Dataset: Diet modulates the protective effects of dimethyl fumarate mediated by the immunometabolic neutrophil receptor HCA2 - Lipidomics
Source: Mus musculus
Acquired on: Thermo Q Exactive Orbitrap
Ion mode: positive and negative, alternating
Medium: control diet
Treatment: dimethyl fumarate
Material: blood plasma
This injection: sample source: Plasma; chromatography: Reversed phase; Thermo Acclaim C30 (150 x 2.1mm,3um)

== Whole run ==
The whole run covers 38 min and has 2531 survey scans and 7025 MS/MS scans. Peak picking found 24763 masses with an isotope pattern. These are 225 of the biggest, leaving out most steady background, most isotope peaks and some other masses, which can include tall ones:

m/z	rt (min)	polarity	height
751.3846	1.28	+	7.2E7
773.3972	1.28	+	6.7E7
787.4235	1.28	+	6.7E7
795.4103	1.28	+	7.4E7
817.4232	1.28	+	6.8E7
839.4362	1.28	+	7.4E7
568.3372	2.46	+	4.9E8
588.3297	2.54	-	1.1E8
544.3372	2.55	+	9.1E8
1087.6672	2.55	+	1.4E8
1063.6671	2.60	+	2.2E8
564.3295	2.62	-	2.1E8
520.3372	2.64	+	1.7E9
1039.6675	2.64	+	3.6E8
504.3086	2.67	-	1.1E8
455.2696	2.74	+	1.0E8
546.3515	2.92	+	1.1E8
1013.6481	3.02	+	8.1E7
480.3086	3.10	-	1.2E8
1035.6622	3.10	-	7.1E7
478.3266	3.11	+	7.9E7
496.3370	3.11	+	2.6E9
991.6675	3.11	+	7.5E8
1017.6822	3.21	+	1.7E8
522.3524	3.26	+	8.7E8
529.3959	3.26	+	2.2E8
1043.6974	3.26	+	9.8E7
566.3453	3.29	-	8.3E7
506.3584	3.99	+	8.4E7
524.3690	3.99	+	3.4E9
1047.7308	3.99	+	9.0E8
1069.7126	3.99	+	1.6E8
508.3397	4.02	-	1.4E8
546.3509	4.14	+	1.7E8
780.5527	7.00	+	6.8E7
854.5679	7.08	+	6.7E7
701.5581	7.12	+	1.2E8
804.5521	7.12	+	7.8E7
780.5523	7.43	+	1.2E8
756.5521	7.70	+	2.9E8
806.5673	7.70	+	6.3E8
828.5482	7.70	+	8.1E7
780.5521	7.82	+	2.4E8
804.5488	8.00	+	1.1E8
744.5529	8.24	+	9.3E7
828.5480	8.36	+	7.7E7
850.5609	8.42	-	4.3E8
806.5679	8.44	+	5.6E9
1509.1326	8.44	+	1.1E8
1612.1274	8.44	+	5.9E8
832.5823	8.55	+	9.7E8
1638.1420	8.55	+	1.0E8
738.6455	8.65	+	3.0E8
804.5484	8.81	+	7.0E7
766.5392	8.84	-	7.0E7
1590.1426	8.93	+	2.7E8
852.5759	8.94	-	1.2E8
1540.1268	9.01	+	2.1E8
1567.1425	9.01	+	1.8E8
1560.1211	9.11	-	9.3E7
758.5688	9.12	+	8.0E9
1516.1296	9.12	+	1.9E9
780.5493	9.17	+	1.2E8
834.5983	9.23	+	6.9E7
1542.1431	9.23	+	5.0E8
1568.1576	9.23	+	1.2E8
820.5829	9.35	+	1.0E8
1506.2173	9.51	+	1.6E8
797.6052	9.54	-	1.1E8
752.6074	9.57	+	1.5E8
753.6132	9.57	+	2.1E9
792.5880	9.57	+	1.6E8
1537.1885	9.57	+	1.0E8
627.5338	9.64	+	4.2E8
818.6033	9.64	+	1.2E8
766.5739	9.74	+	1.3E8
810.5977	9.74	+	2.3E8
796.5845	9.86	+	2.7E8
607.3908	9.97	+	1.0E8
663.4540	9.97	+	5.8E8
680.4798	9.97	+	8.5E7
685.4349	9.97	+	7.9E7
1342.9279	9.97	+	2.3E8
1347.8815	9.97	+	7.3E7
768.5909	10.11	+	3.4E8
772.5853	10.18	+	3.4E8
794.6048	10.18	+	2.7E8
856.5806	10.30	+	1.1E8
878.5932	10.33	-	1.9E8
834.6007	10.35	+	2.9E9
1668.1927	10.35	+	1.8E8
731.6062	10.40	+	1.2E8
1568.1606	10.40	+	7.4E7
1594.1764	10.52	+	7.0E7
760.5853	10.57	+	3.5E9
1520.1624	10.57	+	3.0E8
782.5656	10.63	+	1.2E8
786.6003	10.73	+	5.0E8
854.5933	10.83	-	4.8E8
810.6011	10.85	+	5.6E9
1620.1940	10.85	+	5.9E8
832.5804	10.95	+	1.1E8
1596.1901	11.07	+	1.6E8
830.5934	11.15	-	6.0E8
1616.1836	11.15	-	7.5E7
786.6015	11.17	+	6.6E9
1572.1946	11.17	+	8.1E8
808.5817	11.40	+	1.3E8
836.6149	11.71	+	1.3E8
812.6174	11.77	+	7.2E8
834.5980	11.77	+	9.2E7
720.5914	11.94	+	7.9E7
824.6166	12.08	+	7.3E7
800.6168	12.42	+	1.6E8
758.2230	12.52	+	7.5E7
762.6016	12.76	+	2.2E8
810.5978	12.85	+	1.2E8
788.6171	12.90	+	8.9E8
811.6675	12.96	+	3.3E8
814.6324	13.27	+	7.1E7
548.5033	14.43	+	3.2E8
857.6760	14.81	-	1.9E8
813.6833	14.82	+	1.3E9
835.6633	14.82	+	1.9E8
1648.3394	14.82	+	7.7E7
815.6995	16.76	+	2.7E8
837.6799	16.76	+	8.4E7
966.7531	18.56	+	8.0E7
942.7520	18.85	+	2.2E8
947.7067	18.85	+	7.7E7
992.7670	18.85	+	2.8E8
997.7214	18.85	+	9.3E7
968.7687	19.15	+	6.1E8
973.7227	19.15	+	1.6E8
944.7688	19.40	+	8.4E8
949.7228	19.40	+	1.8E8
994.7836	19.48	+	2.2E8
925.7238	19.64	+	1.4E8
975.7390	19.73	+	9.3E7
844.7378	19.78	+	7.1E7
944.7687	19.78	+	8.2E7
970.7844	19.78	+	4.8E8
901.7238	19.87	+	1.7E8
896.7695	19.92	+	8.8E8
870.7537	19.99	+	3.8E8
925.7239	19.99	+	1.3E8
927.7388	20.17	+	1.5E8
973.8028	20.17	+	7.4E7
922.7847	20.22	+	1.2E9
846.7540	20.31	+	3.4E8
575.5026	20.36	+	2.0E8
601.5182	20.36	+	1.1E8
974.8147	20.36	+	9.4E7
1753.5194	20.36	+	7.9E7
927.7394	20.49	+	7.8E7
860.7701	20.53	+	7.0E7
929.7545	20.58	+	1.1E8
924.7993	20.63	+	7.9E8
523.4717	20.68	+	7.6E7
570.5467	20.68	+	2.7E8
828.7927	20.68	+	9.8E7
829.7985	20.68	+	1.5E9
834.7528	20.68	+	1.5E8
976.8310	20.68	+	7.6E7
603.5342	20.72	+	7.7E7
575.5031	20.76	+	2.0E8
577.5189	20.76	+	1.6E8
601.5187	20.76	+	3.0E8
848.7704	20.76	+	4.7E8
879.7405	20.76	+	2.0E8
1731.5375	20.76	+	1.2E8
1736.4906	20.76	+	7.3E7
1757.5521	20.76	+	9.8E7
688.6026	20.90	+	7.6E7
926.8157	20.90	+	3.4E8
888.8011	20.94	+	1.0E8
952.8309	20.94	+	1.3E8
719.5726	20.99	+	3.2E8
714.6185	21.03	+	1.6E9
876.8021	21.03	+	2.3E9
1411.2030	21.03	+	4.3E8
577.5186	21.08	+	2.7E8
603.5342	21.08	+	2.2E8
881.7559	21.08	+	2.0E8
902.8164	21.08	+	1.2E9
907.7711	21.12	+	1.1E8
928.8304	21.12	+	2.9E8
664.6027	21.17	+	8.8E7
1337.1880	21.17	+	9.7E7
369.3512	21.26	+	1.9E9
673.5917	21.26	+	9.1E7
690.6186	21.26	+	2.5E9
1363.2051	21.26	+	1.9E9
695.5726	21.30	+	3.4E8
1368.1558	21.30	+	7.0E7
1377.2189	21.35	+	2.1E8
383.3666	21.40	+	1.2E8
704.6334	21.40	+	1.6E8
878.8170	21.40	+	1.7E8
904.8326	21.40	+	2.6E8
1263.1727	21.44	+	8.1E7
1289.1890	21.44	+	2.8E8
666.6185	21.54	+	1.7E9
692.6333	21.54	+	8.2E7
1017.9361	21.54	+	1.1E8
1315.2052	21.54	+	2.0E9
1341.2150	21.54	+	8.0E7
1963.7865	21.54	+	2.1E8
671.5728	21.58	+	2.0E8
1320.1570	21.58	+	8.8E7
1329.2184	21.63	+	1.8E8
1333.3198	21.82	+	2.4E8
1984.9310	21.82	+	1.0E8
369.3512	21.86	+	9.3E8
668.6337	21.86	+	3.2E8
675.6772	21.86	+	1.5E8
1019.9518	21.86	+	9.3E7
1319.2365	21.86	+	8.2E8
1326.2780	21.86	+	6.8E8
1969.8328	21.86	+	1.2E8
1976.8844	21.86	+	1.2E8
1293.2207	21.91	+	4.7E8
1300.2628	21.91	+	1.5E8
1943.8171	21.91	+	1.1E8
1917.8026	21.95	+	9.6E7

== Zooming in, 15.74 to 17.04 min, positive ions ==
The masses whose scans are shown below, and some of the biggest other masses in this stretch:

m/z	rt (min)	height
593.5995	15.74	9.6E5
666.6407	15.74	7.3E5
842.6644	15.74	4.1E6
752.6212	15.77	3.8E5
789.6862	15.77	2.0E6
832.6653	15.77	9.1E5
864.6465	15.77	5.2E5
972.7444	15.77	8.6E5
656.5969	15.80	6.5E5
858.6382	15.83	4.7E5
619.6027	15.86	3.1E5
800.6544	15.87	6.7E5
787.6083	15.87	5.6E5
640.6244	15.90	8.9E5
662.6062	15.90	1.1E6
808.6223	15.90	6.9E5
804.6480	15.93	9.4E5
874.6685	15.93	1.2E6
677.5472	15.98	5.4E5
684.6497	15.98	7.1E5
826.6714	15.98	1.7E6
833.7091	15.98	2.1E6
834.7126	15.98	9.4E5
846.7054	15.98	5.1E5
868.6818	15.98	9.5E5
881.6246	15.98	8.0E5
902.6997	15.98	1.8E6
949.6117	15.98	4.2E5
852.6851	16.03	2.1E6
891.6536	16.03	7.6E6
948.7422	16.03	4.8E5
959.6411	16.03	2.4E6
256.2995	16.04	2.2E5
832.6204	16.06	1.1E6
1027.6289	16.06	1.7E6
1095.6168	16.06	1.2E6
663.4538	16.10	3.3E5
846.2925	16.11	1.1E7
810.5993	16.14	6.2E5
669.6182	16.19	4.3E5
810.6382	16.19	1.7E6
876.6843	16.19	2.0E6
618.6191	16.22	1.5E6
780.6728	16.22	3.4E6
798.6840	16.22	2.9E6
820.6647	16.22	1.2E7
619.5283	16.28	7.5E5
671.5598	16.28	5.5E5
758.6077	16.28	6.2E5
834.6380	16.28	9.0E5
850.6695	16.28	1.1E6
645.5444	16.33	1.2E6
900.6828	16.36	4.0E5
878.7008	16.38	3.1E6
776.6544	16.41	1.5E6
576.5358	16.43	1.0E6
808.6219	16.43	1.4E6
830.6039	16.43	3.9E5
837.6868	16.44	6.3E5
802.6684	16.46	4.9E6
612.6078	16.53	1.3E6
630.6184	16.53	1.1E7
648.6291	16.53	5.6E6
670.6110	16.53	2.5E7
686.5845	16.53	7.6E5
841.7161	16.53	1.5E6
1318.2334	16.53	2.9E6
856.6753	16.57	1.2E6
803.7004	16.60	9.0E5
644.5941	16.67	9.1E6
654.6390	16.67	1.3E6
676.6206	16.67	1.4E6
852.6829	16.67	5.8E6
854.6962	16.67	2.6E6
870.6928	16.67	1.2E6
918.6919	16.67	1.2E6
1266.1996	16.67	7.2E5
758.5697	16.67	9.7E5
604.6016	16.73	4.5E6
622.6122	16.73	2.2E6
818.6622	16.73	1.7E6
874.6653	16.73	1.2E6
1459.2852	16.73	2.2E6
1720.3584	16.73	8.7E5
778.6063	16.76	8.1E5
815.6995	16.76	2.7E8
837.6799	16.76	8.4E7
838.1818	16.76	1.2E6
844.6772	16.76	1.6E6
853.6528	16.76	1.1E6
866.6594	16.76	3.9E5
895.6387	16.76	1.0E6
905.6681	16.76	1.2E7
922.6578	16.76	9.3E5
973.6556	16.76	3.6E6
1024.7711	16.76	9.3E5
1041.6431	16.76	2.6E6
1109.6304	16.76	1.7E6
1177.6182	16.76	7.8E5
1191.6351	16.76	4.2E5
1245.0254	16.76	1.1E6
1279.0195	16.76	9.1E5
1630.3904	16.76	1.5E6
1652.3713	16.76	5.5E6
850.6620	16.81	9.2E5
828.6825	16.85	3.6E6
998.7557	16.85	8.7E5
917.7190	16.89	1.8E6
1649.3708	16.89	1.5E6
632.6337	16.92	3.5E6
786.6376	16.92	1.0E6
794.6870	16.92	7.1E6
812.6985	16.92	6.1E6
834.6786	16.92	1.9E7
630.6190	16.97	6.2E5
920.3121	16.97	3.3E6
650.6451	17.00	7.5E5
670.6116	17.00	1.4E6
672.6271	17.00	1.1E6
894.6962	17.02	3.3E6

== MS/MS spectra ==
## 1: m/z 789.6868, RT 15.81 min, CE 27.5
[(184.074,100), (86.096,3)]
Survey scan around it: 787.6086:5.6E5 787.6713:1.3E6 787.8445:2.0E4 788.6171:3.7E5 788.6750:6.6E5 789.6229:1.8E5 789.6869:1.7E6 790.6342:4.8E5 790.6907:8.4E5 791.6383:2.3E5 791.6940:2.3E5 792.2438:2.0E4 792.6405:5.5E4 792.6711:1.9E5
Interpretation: [M+H]+ of SM 40:0;O2, C45H93N2O6P (rule-based lipid annotation). Only the total of carbons and double bonds is known.
Peak assignments: 184.074 = C5H15NO4P+

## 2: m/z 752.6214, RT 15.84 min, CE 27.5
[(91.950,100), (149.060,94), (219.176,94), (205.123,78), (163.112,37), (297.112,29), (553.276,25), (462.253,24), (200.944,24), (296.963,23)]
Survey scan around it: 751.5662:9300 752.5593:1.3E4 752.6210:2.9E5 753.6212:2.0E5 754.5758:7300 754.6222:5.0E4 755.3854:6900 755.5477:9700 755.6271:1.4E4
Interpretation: Tentative composition C48H82NO5+. A better scan would help confirm this. Estimated probability 0.75.
Peak assignments: 149.060 = C9H9O2+; 163.112 = C11H15O+; 205.123 = C13H17O2+; 219.176 = C15H23O+; 297.112 = C18H17O4+

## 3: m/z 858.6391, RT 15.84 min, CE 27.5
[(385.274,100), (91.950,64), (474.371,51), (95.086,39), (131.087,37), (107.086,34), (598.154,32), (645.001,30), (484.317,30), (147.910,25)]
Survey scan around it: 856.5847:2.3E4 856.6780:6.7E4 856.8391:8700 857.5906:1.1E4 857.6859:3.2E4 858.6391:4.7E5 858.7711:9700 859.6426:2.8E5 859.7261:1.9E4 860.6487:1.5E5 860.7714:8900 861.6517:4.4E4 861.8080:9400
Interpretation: Tentative composition C51H89NO7P+. Estimated probability 0.59. Class: Glycerophospholipids.
Peak assignments: 95.086 = C7H11+; 107.086 = C8H11+; 131.087 = C10H11+; 474.371 = C26H53NO4P+; 484.317 = C26H47NO5P+

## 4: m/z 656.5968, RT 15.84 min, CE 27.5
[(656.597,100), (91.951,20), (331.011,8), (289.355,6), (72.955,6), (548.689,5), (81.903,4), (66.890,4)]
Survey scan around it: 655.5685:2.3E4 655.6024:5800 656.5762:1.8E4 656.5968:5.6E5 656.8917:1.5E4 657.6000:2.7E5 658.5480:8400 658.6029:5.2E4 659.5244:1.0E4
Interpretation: Likely inorganic or metal-containing ion. Estimated probability 0.65.

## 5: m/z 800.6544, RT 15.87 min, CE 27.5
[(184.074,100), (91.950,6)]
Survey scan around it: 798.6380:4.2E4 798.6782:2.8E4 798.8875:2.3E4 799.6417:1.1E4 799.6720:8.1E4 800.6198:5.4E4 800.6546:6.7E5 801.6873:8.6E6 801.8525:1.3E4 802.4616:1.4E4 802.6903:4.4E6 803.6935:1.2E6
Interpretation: ether phosphatidylcholine; PC O-38:2; C46H90NO7P; [M+H]+.
Peak assignments: 184.074 = C5H15NO4P+

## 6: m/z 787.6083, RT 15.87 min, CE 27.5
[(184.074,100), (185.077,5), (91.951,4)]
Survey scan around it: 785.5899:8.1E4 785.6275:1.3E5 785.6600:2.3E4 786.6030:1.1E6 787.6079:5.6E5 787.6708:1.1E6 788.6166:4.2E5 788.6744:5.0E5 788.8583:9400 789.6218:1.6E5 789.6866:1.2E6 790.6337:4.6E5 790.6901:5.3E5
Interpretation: Tentative composition C44H85NO8P+. What was isolated is the M+1 isotope of that ion. Estimated probability 0.84. The spectrum may be mixed.

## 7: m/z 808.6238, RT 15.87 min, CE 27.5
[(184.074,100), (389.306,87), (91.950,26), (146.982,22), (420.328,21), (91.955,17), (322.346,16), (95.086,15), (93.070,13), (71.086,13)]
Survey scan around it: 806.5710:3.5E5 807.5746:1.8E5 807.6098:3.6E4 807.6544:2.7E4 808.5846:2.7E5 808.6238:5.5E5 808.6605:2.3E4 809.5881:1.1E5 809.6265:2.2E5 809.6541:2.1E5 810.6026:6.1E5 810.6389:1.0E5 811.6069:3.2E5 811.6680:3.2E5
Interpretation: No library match. Formula: undetermined. Fragments with one fitting formula: 95.086 C7H11+, 93.070 C7H9+, 71.086 C5H11+.

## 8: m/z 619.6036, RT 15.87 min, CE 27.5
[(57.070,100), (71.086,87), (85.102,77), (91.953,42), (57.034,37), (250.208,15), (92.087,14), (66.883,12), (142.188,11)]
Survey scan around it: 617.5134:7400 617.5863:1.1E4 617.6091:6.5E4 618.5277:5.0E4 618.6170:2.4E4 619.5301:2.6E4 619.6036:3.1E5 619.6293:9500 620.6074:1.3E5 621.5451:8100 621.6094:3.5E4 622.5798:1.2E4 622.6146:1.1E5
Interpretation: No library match. Ranked ion formulas (unconfirmed): C41H79O3+, score 0.53. The first would be C41H78O3 as [M+H]+. Under C41H79O3+: assigned ions: 85.102 C6H13+, 71.086 C5H11+, 57.070 C4H9+, 57.034 C3H5O+.

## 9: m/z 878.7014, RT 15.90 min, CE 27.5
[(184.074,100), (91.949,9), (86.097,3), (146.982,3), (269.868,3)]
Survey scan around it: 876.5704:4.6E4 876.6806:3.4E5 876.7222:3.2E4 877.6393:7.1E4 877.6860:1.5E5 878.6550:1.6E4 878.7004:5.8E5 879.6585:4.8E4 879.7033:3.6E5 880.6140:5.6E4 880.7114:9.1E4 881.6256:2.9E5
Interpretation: C52H97NO7P+; most likely C52H96NO7P as [M+H]+. No structure assigned. Estimated probability 0.83.
Peak assignments: 184.074 = C5H15NO4P+

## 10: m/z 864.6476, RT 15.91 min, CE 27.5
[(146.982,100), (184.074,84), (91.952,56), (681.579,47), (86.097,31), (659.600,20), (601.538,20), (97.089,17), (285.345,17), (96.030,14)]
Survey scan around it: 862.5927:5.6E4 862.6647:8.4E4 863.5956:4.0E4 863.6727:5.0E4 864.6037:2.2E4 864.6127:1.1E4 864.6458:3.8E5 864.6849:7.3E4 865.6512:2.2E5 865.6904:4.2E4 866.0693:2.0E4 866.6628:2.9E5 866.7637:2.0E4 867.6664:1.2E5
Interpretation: Tentative composition C50H91NO8P+. Estimated probability 0.65.
Peak assignments: 86.097 = C5H12N+; 96.030 = CH6NO4+; 184.074 = C5H15NO4P+; 659.600 = C43H79O4+

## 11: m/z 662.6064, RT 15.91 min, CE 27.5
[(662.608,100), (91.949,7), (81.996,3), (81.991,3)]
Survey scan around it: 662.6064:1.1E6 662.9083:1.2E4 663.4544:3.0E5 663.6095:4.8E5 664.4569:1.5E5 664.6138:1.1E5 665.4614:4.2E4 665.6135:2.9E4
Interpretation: The ion is C40H81NNaO4+. This ion alone may not settle the call.

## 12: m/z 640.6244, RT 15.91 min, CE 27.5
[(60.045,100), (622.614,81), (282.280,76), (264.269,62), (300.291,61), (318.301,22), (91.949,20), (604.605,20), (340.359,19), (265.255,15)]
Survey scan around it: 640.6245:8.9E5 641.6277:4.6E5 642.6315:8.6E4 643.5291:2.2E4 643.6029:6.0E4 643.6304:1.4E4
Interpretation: C40H82NO4+; most likely C40H81NO4 as [M+H]+. No structure assigned. Estimated probability 0.96. Class: Sphingolipids.
Peak assignments: 60.045 = C2H6NO+; 264.269 = C18H34N+; 265.255 = C18H33O+; 282.280 = C18H36NO+; 300.291 = C18H38NO2+; 318.301 = C18H40NO3+; 340.359 = C22H46NO+; 604.605 = C40H78NO2+ (2 H2O lost); 622.614 = C40H80NO3+ (H2O lost)

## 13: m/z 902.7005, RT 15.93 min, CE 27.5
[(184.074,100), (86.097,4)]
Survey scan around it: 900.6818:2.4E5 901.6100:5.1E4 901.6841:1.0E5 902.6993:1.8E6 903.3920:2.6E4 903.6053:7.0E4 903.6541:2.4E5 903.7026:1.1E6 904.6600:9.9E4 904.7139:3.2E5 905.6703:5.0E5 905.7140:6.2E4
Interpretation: C54H97NO7P+; most likely C54H96NO7P as [M+H]+. No structure assigned. Estimated probability 0.83.
Peak assignments: 86.097 = C5H12N+; 184.074 = C5H15NO4P+

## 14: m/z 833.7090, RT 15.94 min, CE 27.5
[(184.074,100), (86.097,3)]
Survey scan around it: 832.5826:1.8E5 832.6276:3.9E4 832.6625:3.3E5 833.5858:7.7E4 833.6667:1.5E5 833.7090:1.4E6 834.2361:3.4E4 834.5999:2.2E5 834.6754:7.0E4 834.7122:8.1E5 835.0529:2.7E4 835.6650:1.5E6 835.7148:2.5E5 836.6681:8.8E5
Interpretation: C47H98N2O7P+; most likely C47H97N2O7P as [M+H]+. No structure assigned. Estimated probability 0.83.
Peak assignments: 184.074 = C5H15NO4P+

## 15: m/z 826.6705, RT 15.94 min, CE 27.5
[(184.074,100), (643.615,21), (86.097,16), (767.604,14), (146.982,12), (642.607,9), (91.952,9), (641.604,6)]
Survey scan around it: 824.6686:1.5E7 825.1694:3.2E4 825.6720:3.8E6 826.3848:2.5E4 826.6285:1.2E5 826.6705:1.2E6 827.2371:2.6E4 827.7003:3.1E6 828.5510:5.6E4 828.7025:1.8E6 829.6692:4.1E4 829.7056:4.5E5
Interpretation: C48H93NO7P+; most likely C48H92NO7P as [M+H]+. No structure assigned. Estimated probability 0.79. Class: Glycerophospholipids. A better scan would help confirm this.
Peak assignments: 86.097 = C5H12N+; 184.074 = C5H15NO4P+

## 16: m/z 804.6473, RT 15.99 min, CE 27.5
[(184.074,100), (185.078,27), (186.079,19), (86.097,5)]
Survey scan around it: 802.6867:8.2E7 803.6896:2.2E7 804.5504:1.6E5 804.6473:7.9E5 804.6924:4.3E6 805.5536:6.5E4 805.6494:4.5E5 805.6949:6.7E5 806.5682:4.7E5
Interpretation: C45H91NO8P+; most likely C45H90NO8P as [M+H]+. No structure assigned. Estimated probability 0.97. Class: Glycerophospholipids.
Peak assignments: 86.097 = C5H12N+; 184.074 = C5H15NO4P+

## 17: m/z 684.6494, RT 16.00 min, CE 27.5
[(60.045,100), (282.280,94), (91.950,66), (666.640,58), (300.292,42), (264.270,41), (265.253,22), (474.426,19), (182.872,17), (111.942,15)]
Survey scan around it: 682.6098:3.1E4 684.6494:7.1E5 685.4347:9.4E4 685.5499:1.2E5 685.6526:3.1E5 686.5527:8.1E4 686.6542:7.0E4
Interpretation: C42H86NO5+; most likely C42H85NO5 as [M+H]+. No structure assigned. Estimated probability 0.95. Class: Sphingolipids.
Peak assignments: 60.045 = C2H6NO+; 264.270 = C18H34N+; 265.253 = C18H33O+; 282.280 = C18H36NO+; 300.292 = C18H38NO2+; 666.640 = C42H84NO4+ (H2O lost)

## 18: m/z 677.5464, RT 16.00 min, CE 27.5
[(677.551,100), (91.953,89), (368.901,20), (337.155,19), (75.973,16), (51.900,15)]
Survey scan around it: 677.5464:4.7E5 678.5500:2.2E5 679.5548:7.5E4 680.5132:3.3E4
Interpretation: Likely inorganic or metal-containing ion. Estimated probability 0.65.

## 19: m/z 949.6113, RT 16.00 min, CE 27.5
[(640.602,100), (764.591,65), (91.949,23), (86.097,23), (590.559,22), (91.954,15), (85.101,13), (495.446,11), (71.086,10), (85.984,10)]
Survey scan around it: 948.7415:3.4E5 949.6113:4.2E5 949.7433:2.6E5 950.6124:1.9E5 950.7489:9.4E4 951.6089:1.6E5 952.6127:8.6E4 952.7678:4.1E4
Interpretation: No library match. Formula: undetermined. Fragments with one fitting formula: 86.097 C5H12N+, 85.101 C6H13+, 71.086 C5H11+. Commonly read as 86.097 (leucine or isoleucine immonium), though other structures fit.

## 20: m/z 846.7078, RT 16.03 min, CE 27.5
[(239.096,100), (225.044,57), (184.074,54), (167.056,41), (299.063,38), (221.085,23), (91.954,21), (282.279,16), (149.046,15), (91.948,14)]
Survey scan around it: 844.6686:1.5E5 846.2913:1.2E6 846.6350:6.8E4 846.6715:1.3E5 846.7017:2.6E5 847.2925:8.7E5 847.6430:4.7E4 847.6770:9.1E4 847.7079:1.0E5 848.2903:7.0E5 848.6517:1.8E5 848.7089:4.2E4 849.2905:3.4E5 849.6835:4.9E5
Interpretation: Likely siloxane background ion. Estimated probability 0.95. The spectrum may be mixed.

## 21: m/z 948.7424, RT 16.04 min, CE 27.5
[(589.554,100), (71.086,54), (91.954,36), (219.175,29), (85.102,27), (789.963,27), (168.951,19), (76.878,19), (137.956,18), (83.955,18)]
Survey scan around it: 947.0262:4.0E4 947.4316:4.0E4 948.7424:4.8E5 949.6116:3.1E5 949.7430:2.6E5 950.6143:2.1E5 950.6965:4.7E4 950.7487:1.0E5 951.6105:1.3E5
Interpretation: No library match. Formula: undetermined. Fragments with one fitting formula: 85.102 C6H13+, 71.086 C5H11+.

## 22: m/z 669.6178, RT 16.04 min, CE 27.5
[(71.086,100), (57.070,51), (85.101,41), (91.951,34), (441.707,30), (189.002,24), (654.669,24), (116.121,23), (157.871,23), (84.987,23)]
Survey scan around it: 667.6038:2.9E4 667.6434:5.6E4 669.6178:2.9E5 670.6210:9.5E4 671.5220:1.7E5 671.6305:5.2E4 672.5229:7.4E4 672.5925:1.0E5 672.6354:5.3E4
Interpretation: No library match. Ranked ion formulas (unconfirmed): C45H81O3+, score 0.17. Fragments with one fitting formula: 85.101 C6H13+, 71.086 C5H11+, 57.070 C4H9+.

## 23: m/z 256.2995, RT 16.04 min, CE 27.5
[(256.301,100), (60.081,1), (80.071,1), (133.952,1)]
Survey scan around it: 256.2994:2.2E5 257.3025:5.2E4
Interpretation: The ion is C17H38N+.

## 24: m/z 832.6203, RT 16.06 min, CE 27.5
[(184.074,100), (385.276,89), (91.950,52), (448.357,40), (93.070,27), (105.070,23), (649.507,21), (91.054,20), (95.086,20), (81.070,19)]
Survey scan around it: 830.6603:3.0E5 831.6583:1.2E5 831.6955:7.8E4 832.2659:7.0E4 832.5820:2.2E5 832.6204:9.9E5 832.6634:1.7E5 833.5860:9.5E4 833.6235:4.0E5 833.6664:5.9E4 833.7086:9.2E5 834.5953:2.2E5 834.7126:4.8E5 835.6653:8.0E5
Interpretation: The ion is C49H87NO7P+. Estimated probability 0.97. Class: Glycerophospholipids.
Peak assignments: 81.070 = C6H9+; 91.054 = C7H7+; 93.070 = C7H9+; 95.086 = C7H11+; 105.070 = C8H9+; 184.074 = C5H15NO4P+; 385.276 = C25H37O3+

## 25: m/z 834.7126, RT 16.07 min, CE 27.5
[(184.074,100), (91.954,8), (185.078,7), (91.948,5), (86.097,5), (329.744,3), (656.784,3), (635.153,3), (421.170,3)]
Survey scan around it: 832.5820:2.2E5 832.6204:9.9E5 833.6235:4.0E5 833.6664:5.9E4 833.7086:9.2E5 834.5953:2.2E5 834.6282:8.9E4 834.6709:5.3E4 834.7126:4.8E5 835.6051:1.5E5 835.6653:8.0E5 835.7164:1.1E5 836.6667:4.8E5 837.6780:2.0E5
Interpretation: A weak lead: PC O-39:1, C47H94NO7P, [M+NH4]+. What was isolated is the M+1 isotope of that ion. Estimated probability 0.67.

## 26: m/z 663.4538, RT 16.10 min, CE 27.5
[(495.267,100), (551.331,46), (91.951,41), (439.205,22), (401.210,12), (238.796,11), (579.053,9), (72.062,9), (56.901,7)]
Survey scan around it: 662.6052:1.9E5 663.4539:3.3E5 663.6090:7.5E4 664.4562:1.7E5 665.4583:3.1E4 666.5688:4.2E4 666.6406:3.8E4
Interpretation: Likely Tris(2,4-di-tert-butylphenyl)phosphate, CC(C)(C)c1ccc(OP(=O)(Oc2ccc(C(C)(C)C)cc2C(C)(C)C)Oc2ccc(C(C)(C)C)cc2C(C)(C)C)c(C(C)(C)C)c1 or a close isomer (C42H63O4P, [M+H]+). Estimated probability 0.85.
Peak assignments: 439.205 = C26H32O4P+; 495.267 = C30H40O4P+; 551.331 = C34H48O4P+
Candidates for C42H63O4P [M+H]+, with the chance of each: Tris(2,4-di-tert-butylphenyl)phosphate, CC(C)(C)c1ccc(OP(=O)(Oc2ccc(C(C)(C)C)cc2C(C)(C)C)Oc2ccc(C(C)(C)C)cc2C(C)(C)C)c(C(C)(C)C)c1, p=0.38; tris(3,5-ditert-butylphenyl) phosphate, CC(C)(C)c1cc(OP(=O)(Oc2cc(C(C)(C)C)cc(C(C)(C)C)c2)Oc2cc(C(C)(C)C)cc(C(C)(C)C)c2)cc(C(C)(C)C)c1, p=0.04; not listed, p=0.58

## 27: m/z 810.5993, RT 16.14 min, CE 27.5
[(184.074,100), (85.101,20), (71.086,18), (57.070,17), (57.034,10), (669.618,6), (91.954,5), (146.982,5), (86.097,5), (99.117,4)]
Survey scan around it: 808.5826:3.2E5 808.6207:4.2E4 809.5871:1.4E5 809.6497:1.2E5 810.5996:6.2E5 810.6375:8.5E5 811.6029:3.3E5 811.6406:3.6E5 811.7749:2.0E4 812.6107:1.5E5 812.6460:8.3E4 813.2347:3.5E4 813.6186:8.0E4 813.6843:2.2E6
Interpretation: C46H85NO8P+; most likely C46H84NO8P as [M+H]+. No structure assigned. Estimated probability 0.88. Class: Glycerophospholipids. The spectrum may be mixed.
Peak assignments: 57.034 = C3H5O+; 57.070 = C4H9+; 71.086 = C5H11+; 85.101 = C6H13+; 86.097 = C5H12N+; 99.117 = C7H15+; 184.074 = C5H15NO4P+; 669.618 = C45H81O3+

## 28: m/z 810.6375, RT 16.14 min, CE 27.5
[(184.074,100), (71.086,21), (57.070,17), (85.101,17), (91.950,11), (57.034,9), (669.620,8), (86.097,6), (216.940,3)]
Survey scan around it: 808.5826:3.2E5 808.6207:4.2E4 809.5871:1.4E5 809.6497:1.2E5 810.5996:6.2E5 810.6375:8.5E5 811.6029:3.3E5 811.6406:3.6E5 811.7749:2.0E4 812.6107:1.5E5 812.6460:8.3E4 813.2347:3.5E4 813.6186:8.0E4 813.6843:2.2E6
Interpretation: Tentative composition C47H89NO7P+. Estimated probability 0.72. Class: Glycerophospholipids.
Peak assignments: 57.034 = C3H5O+; 57.070 = C4H9+; 71.086 = C5H11+; 85.101 = C6H13+; 86.097 = C5H12N+; 184.074 = C5H15NO4P+; 669.620 = C45H81O3+

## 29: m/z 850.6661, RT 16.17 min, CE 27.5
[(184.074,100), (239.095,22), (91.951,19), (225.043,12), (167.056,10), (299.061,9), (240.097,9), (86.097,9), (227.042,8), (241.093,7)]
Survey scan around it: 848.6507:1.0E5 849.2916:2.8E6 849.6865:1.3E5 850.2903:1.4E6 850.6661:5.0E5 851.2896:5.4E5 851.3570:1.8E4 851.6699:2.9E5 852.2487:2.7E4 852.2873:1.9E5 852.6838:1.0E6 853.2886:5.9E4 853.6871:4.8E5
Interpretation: Likely the lipid PC O-42:5 (C50H92NO7P, [M+H]+). Estimated probability 0.73. The spectrum may be mixed.
Peak assignments: 86.097 = C5H12N+; 184.074 = C5H15NO4P+; 225.043 = C13H7NO3+•; 239.095 = C15H13NO2+•

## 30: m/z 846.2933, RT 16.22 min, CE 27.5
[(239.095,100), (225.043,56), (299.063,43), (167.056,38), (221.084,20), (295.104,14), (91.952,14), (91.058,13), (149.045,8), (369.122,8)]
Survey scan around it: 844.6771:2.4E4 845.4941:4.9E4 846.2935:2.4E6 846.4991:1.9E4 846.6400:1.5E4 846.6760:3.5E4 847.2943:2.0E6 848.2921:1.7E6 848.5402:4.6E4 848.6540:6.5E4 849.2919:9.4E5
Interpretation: Likely siloxane background ion. Estimated probability 0.95.

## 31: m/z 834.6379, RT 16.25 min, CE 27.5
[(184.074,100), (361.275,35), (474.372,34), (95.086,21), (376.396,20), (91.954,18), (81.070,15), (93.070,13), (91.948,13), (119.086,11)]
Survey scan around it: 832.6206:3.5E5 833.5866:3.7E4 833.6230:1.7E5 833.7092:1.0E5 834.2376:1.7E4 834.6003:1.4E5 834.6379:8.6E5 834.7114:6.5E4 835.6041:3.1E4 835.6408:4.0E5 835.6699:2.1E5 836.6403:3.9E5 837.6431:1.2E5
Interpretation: Tentative composition C49H89NO7P+. Estimated probability 0.70.
Peak assignments: 81.070 = C6H9+; 93.070 = C7H9+; 95.086 = C7H11+; 119.086 = C9H11+; 184.074 = C5H15NO4P+; 361.275 = C23H37O3+; 376.396 = C26H50N+; 474.372 = C26H53NO4P+

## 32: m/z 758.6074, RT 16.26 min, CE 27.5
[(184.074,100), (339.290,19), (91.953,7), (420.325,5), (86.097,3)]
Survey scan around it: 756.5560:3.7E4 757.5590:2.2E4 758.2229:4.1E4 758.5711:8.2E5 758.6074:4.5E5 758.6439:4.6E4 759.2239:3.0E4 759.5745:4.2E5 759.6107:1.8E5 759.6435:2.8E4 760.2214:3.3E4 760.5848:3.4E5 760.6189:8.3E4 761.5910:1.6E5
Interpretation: The ion is C43H85NO7P+. Estimated probability 0.99. Class: Glycerophospholipids.
Peak assignments: 184.074 = C5H15NO4P+; 339.290 = C21H39O3+; 420.325 = C22H47NO4P+

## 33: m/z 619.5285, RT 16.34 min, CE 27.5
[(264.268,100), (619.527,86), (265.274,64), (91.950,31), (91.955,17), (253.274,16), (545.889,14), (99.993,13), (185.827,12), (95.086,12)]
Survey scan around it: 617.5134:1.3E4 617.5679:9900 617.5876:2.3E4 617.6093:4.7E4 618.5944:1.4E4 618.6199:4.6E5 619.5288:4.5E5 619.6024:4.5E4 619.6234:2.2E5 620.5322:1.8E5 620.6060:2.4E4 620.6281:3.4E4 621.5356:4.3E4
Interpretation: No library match. Formula: undetermined. Fragments with one fitting formula: 95.086 C7H11+.

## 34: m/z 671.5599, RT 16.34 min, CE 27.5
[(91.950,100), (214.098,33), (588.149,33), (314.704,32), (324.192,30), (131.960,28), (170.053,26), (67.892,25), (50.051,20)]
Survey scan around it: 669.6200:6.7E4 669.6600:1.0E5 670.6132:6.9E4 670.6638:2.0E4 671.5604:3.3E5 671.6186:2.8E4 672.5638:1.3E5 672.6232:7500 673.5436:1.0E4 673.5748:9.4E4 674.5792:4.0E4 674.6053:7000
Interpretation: Tentative composition C41H76NaO5+. This ion alone may not settle the call. Much of the strong signal is not assigned to this ion.

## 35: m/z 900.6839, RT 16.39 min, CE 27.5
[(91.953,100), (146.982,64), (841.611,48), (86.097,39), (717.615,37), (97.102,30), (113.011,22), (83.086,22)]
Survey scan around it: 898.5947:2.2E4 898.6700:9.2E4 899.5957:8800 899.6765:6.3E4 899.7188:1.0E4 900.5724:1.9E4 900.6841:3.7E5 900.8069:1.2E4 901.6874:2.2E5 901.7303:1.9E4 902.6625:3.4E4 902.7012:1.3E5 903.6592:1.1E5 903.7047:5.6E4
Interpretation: This mass peaks at the same time as that of scan 9, and the two masses fit one molecule, C52H96NO7P, as [M+H]+ there and [M+Na]+ here. The ion is then C52H96NNaO7P+.
Peak assignments: 83.086 = C6H11+; 86.097 = C5H12N+; 97.102 = C7H13+; 113.011 = C4H3NO3+•; 146.982 = C2H5NaO4P+; 841.611 = C49H87NaO7P+ (C3H9N lost)

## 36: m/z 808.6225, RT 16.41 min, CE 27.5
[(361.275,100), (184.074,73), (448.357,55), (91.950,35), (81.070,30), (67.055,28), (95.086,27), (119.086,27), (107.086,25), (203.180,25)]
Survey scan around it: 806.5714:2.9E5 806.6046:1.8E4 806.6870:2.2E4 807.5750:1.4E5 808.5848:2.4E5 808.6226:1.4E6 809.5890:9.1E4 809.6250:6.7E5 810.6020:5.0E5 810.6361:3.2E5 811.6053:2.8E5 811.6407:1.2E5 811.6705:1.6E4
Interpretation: [M+H]+ of PE O-42:5, C47H86NO7P. Estimated probability 0.91.
Peak assignments: 67.055 = C5H7+; 81.070 = C6H9+; 95.086 = C7H11+; 107.086 = C8H11+; 119.086 = C9H11+; 184.074 = C5H15NO4P+; 203.180 = C15H23+; 361.275 = C23H37O3+; 448.357 = C24H51NO4P+

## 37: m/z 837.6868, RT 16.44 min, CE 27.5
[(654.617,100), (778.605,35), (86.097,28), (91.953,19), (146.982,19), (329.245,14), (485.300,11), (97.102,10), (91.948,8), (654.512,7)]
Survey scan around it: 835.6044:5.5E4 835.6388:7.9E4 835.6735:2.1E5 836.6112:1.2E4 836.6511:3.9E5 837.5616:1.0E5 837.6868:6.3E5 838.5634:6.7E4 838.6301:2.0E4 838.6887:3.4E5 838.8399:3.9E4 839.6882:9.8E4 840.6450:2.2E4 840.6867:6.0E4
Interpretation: Likely the lipid SM 42:1;O2 (C47H95N2O6P, [M+Na]+). Estimated probability 0.80.
Peak assignments: 86.097 = C5H12N+; 97.102 = C7H13+; 146.982 = C2H5NaO4P+; 485.300 = C24H47NaO6P+

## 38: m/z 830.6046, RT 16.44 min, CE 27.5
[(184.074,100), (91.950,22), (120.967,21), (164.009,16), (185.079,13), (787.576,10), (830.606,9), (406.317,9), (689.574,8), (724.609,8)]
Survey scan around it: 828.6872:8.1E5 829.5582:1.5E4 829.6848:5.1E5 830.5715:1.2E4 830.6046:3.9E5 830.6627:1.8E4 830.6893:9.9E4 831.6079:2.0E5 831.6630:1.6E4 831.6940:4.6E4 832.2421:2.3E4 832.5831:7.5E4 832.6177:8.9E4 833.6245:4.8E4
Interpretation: Appears at about the same time as scan 36, and together they fit one molecule, C47H86NO7P, as [M+H]+ there and [M+Na]+ here. The ion is then C47H86NNaO7P+.
Peak assignments: 164.009 = C2H8NNaO4P+; 830.606 = precursor

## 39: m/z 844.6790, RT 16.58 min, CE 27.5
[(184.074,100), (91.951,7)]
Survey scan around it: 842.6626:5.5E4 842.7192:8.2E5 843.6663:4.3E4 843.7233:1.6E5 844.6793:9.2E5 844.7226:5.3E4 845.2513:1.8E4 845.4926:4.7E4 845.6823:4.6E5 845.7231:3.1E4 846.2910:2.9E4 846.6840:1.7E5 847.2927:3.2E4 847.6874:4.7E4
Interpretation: PC 40:1, C48H94NO8P, [M+H]+; phosphatidylcholine by its class-specific fragments.
Peak assignments: 184.074 = C5H15NO4P+

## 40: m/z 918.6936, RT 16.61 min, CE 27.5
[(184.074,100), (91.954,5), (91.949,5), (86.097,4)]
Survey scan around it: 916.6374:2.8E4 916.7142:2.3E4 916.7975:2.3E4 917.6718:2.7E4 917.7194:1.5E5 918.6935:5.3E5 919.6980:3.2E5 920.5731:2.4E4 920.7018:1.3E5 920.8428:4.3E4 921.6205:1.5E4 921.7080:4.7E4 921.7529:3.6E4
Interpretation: PC 46:6, C54H96NO8P, [M+H]+; phosphatidylcholine by its class-specific fragments.
Peak assignments: 86.097 = C5H12N+; 184.074 = C5H15NO4P+

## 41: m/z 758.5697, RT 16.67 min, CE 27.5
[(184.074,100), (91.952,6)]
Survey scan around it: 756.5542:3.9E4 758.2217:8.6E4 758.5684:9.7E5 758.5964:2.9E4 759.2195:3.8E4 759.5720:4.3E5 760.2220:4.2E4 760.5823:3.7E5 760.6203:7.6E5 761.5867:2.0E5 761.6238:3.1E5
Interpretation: C42H81NO8P+; most likely C42H80NO8P as [M+H]+. No structure assigned. Estimated probability 0.74. Class: Glycerophospholipids.
Peak assignments: 184.074 = C5H15NO4P+

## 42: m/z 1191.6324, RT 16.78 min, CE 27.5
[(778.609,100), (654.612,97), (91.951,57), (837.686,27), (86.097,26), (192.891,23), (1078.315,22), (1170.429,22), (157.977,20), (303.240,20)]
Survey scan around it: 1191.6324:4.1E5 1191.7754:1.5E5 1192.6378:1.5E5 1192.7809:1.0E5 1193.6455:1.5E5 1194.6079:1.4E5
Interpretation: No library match. Formula: undetermined. Fragments with one fitting formula: 86.097 C5H12N+. Commonly read as 86.097 (leucine or isoleucine immonium), though other structures fit.

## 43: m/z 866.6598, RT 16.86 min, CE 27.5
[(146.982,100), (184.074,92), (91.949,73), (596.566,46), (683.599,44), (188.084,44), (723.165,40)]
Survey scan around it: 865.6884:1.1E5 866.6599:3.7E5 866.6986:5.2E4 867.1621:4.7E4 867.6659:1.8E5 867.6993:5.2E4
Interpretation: This mass peaks at the same time as that of scan 39, and together they fit one molecule, C48H94NO8P, as [M+H]+ there and [M+Na]+ here. That would make the ion C48H94NNaO8P+.
Peak assignments: 146.982 = C2H5NaO4P+; 596.566 = C37H74NO4+

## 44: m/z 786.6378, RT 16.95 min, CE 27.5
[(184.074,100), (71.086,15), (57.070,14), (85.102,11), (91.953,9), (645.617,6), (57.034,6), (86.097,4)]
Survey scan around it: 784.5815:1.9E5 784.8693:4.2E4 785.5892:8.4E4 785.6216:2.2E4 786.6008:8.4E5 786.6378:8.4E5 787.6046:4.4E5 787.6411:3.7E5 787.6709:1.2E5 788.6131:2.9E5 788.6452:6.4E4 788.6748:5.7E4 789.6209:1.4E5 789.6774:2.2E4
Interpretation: The ion is C45H89NO7P+. Estimated probability 0.97. Class: Glycerophospholipids.
Peak assignments: 57.034 = C3H5O+; 57.070 = C4H9+; 71.086 = C5H11+; 85.102 = C6H13+; 86.097 = C5H12N+; 184.074 = C5H15NO4P+; 645.617 = C43H81O3+

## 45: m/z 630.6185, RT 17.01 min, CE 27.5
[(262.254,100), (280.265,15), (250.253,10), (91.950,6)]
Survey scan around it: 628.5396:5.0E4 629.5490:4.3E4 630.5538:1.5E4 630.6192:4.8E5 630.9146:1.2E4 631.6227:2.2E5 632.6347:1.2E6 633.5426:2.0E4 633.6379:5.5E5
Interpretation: C42H80NO2+; most likely C42H81NO3 as [M+H-H2O]+. No structure assigned. Estimated probability 0.99.
Peak assignments: 250.253 = C17H32N+; 262.254 = C18H32N+; 280.265 = C18H34NO+

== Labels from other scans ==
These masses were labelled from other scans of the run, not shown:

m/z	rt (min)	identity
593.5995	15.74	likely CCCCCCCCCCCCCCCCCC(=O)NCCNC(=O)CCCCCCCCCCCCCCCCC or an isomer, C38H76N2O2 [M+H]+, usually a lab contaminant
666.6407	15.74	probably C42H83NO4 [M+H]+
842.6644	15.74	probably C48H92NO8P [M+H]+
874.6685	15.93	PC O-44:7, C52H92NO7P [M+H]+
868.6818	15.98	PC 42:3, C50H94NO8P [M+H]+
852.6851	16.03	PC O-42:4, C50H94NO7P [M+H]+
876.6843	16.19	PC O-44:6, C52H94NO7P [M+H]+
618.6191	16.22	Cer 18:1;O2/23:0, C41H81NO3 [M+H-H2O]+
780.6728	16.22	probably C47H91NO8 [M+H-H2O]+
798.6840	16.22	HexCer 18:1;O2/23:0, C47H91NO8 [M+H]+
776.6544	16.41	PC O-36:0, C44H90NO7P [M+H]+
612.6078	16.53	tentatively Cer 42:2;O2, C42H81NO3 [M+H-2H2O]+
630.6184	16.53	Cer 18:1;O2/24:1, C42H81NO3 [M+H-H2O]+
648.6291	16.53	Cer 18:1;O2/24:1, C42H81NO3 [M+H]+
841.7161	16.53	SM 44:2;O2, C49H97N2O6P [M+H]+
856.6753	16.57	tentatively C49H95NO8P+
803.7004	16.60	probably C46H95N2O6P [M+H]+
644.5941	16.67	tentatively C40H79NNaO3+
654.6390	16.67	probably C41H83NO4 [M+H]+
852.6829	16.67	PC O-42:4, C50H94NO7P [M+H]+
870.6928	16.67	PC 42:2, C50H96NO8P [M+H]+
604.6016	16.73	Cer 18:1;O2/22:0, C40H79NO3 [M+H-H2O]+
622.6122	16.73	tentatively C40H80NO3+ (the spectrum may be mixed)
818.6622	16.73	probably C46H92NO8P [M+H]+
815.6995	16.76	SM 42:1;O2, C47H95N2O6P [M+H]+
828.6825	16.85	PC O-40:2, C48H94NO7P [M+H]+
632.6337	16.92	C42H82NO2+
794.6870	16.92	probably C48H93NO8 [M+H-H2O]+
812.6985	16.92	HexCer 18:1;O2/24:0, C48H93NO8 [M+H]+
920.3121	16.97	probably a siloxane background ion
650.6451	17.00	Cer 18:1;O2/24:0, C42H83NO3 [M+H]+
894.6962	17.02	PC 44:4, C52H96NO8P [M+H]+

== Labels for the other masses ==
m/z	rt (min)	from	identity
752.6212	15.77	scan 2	tentatively C48H82NO5+
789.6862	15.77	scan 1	SM 40:0;O2, C45H93N2O6P [M+H]+
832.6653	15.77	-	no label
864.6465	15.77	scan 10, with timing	tentatively C50H91NO8P+, though it may just be [M+Na]+ of the molecule that gives 842.6644 (C48H92NO8P)
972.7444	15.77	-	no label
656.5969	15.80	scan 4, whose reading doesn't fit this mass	no label
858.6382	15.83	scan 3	tentatively C51H89NO7P+
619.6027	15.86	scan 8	no label
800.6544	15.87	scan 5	PC O-38:2, C46H90NO7P [M+H]+
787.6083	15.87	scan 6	perhaps an isotope peak of C44H85NO8P+
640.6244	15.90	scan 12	probably C40H81NO4 [M+H]+
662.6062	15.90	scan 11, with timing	probably [M+Na]+ of the molecule that gives 640.6244 (C40H81NO4)
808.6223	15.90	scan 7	no label
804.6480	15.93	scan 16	probably C45H90NO8P [M+H]+
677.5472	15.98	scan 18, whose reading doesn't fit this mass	no label
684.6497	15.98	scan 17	probably C42H85NO5 [M+H]+
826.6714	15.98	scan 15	probably C48H92NO7P [M+H]+
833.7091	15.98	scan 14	probably C47H97N2O7P [M+H]+
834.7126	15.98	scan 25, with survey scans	probably an isotope peak of 833.7091
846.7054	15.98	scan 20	probably a siloxane background ion
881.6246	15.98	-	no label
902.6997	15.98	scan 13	probably C54H96NO7P [M+H]+
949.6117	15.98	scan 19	no label
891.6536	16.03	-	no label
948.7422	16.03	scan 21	no label
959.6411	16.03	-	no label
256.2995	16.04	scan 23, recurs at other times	probably C17H38N+ (perhaps background, or a peak's tail)
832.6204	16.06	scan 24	C49H87NO7P+
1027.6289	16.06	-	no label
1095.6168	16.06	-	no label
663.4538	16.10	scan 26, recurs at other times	likely Tris(2,4-di-tert-butylphenyl)phosphate or an isomer, C42H63O4P [M+H]+, usually a lab contaminant (perhaps background, or a peak's tail)
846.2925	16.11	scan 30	probably a siloxane background ion
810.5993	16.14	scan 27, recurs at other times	probably C46H84NO8P [M+H]+ (the spectrum may be mixed) (perhaps background, or a peak's tail)
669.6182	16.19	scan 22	no label
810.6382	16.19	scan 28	tentatively C47H89NO7P+
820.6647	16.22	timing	probably [M+Na]+ of the molecule that gives 798.6840 (HexCer 18:1;O2/23:0)
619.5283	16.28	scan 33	no label
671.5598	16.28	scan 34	tentatively C41H76NaO5+ (the spectrum may be mixed)
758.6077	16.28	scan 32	C43H85NO7P+
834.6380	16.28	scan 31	tentatively C49H89NO7P+
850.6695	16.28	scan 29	likely PC O-42:5, C50H92NO7P [M+H]+ (the spectrum may be mixed)
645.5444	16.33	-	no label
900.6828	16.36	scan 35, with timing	probably [M+Na]+ of the molecule that gives 878.7008 (C52H96NO7P)
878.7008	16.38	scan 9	probably C52H96NO7P [M+H]+
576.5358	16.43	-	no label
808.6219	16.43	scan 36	PE O-42:5, C47H86NO7P [M+H]+
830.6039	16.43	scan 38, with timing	probably [M+Na]+ of the molecule that gives 808.6219 (PE O-42:5)
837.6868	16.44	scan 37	likely SM 42:1;O2, C47H95N2O6P [M+Na]+
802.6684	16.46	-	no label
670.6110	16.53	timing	probably [M+Na]+ of the molecule that gives 648.6291 (Cer 18:1;O2/24:1)
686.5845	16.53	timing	probably [M+K]+ of the molecule that gives 648.6291 (Cer 18:1;O2/24:1)
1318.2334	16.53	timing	probably [2M+Na]+ of the molecule that gives 648.6291 (Cer 18:1;O2/24:1)
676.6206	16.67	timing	probably [M+Na]+ of the molecule that gives 654.6390 (C41H83NO4)
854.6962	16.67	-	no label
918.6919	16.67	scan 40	PC 46:6, C54H96NO8P [M+H]+
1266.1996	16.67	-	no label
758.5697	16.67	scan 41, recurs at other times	probably C42H80NO8P [M+H]+ (perhaps background, or a peak's tail)
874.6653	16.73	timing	probably [M+Na]+ of the molecule that gives 852.6829 (PC O-42:4)
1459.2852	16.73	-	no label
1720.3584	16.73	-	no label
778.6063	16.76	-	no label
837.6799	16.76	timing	probably [M+Na]+ of the molecule that gives 815.6995 (SM 42:1;O2)
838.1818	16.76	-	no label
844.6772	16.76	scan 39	PC 40:1, C48H94NO8P [M+H]+
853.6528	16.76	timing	probably [M+K]+ of the molecule that gives 815.6995 (SM 42:1;O2)
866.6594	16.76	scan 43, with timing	probably [M+Na]+ of the molecule that gives 844.6772 (PC 40:1)
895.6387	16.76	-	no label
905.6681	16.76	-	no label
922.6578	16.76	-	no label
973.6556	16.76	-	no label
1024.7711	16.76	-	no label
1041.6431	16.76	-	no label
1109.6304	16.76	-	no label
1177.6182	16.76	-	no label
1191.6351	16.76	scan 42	no label
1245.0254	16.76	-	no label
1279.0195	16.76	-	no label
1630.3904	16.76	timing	probably [2M+H]+ of the molecule that gives 815.6995 (SM 42:1;O2)
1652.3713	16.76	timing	probably [2M+Na]+ of the molecule that gives 815.6995 (SM 42:1;O2)
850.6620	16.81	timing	probably [M+Na]+ of the molecule that gives 828.6825 (PC O-40:2)
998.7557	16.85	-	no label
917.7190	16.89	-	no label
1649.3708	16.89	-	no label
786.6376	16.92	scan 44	C45H89NO7P+
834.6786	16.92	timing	probably [M+Na]+ of the molecule that gives 812.6985 (HexCer 18:1;O2/24:0)
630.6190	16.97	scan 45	probably C42H81NO3 [M+H-H2O]+
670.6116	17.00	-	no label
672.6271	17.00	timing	probably [M+Na]+ of the molecule that gives 650.6451 (Cer 18:1;O2/24:0)

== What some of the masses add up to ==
- At 15.90 min, 2 masses probably come from one molecule, C40H81NO4: 640.6244 [M+H]+ and 662.6062 [M+Na]+.
- At 16.22 min, 2 masses probably come from one molecule, HexCer 18:1;O2/23:0 (C47H91NO8): 798.6840 [M+H]+ and 820.6647 [M+Na]+.
- At 16.38 min, 2 masses probably come from one molecule, C52H96NO7P: 878.7008 [M+H]+ and 900.6828 [M+Na]+.
- At 16.43 min, 2 masses probably come from one molecule, PE O-42:5 (C47H86NO7P): 808.6219 [M+H]+ and 830.6039 [M+Na]+.
- At 16.53 min, 4 masses probably come from one molecule, Cer 18:1;O2/24:1 (C42H81NO3): 648.6291 [M+H]+, 670.6110 [M+Na]+, 686.5845 [M+K]+ and 1318.2334 [2M+Na]+.
- At 16.67 min, 2 masses probably come from one molecule, PC O-42:4 (C50H94NO7P): 852.6829 [M+H]+ and 874.6653 [M+Na]+.
- At 16.67 min, 2 masses probably come from one molecule, C41H83NO4: 654.6390 [M+H]+ and 676.6206 [M+Na]+.
- At 16.76 min, 2 masses probably come from one molecule, PC 40:1 (C48H94NO8P): 844.6772 [M+H]+ and 866.6594 [M+Na]+.
- At 16.76 min, 5 masses probably come from one molecule, SM 42:1;O2 (C47H95N2O6P): 815.6995 [M+H]+, 837.6799 [M+Na]+, 853.6528 [M+K]+, 1630.3904 [2M+H]+ and 1652.3713 [2M+Na]+.
- At 16.85 min, 2 masses probably come from one molecule, PC O-40:2 (C48H94NO7P): 828.6825 [M+H]+ and 850.6620 [M+Na]+.
- At 16.92 min, 2 masses probably come from one molecule, HexCer 18:1;O2/24:0 (C48H93NO8): 812.6985 [M+H]+ and 834.6786 [M+Na]+.
- At 17.00 min, 2 masses probably come from one molecule, Cer 18:1;O2/24:0 (C42H83NO3): 650.6451 [M+H]+ and 672.6271 [M+Na]+.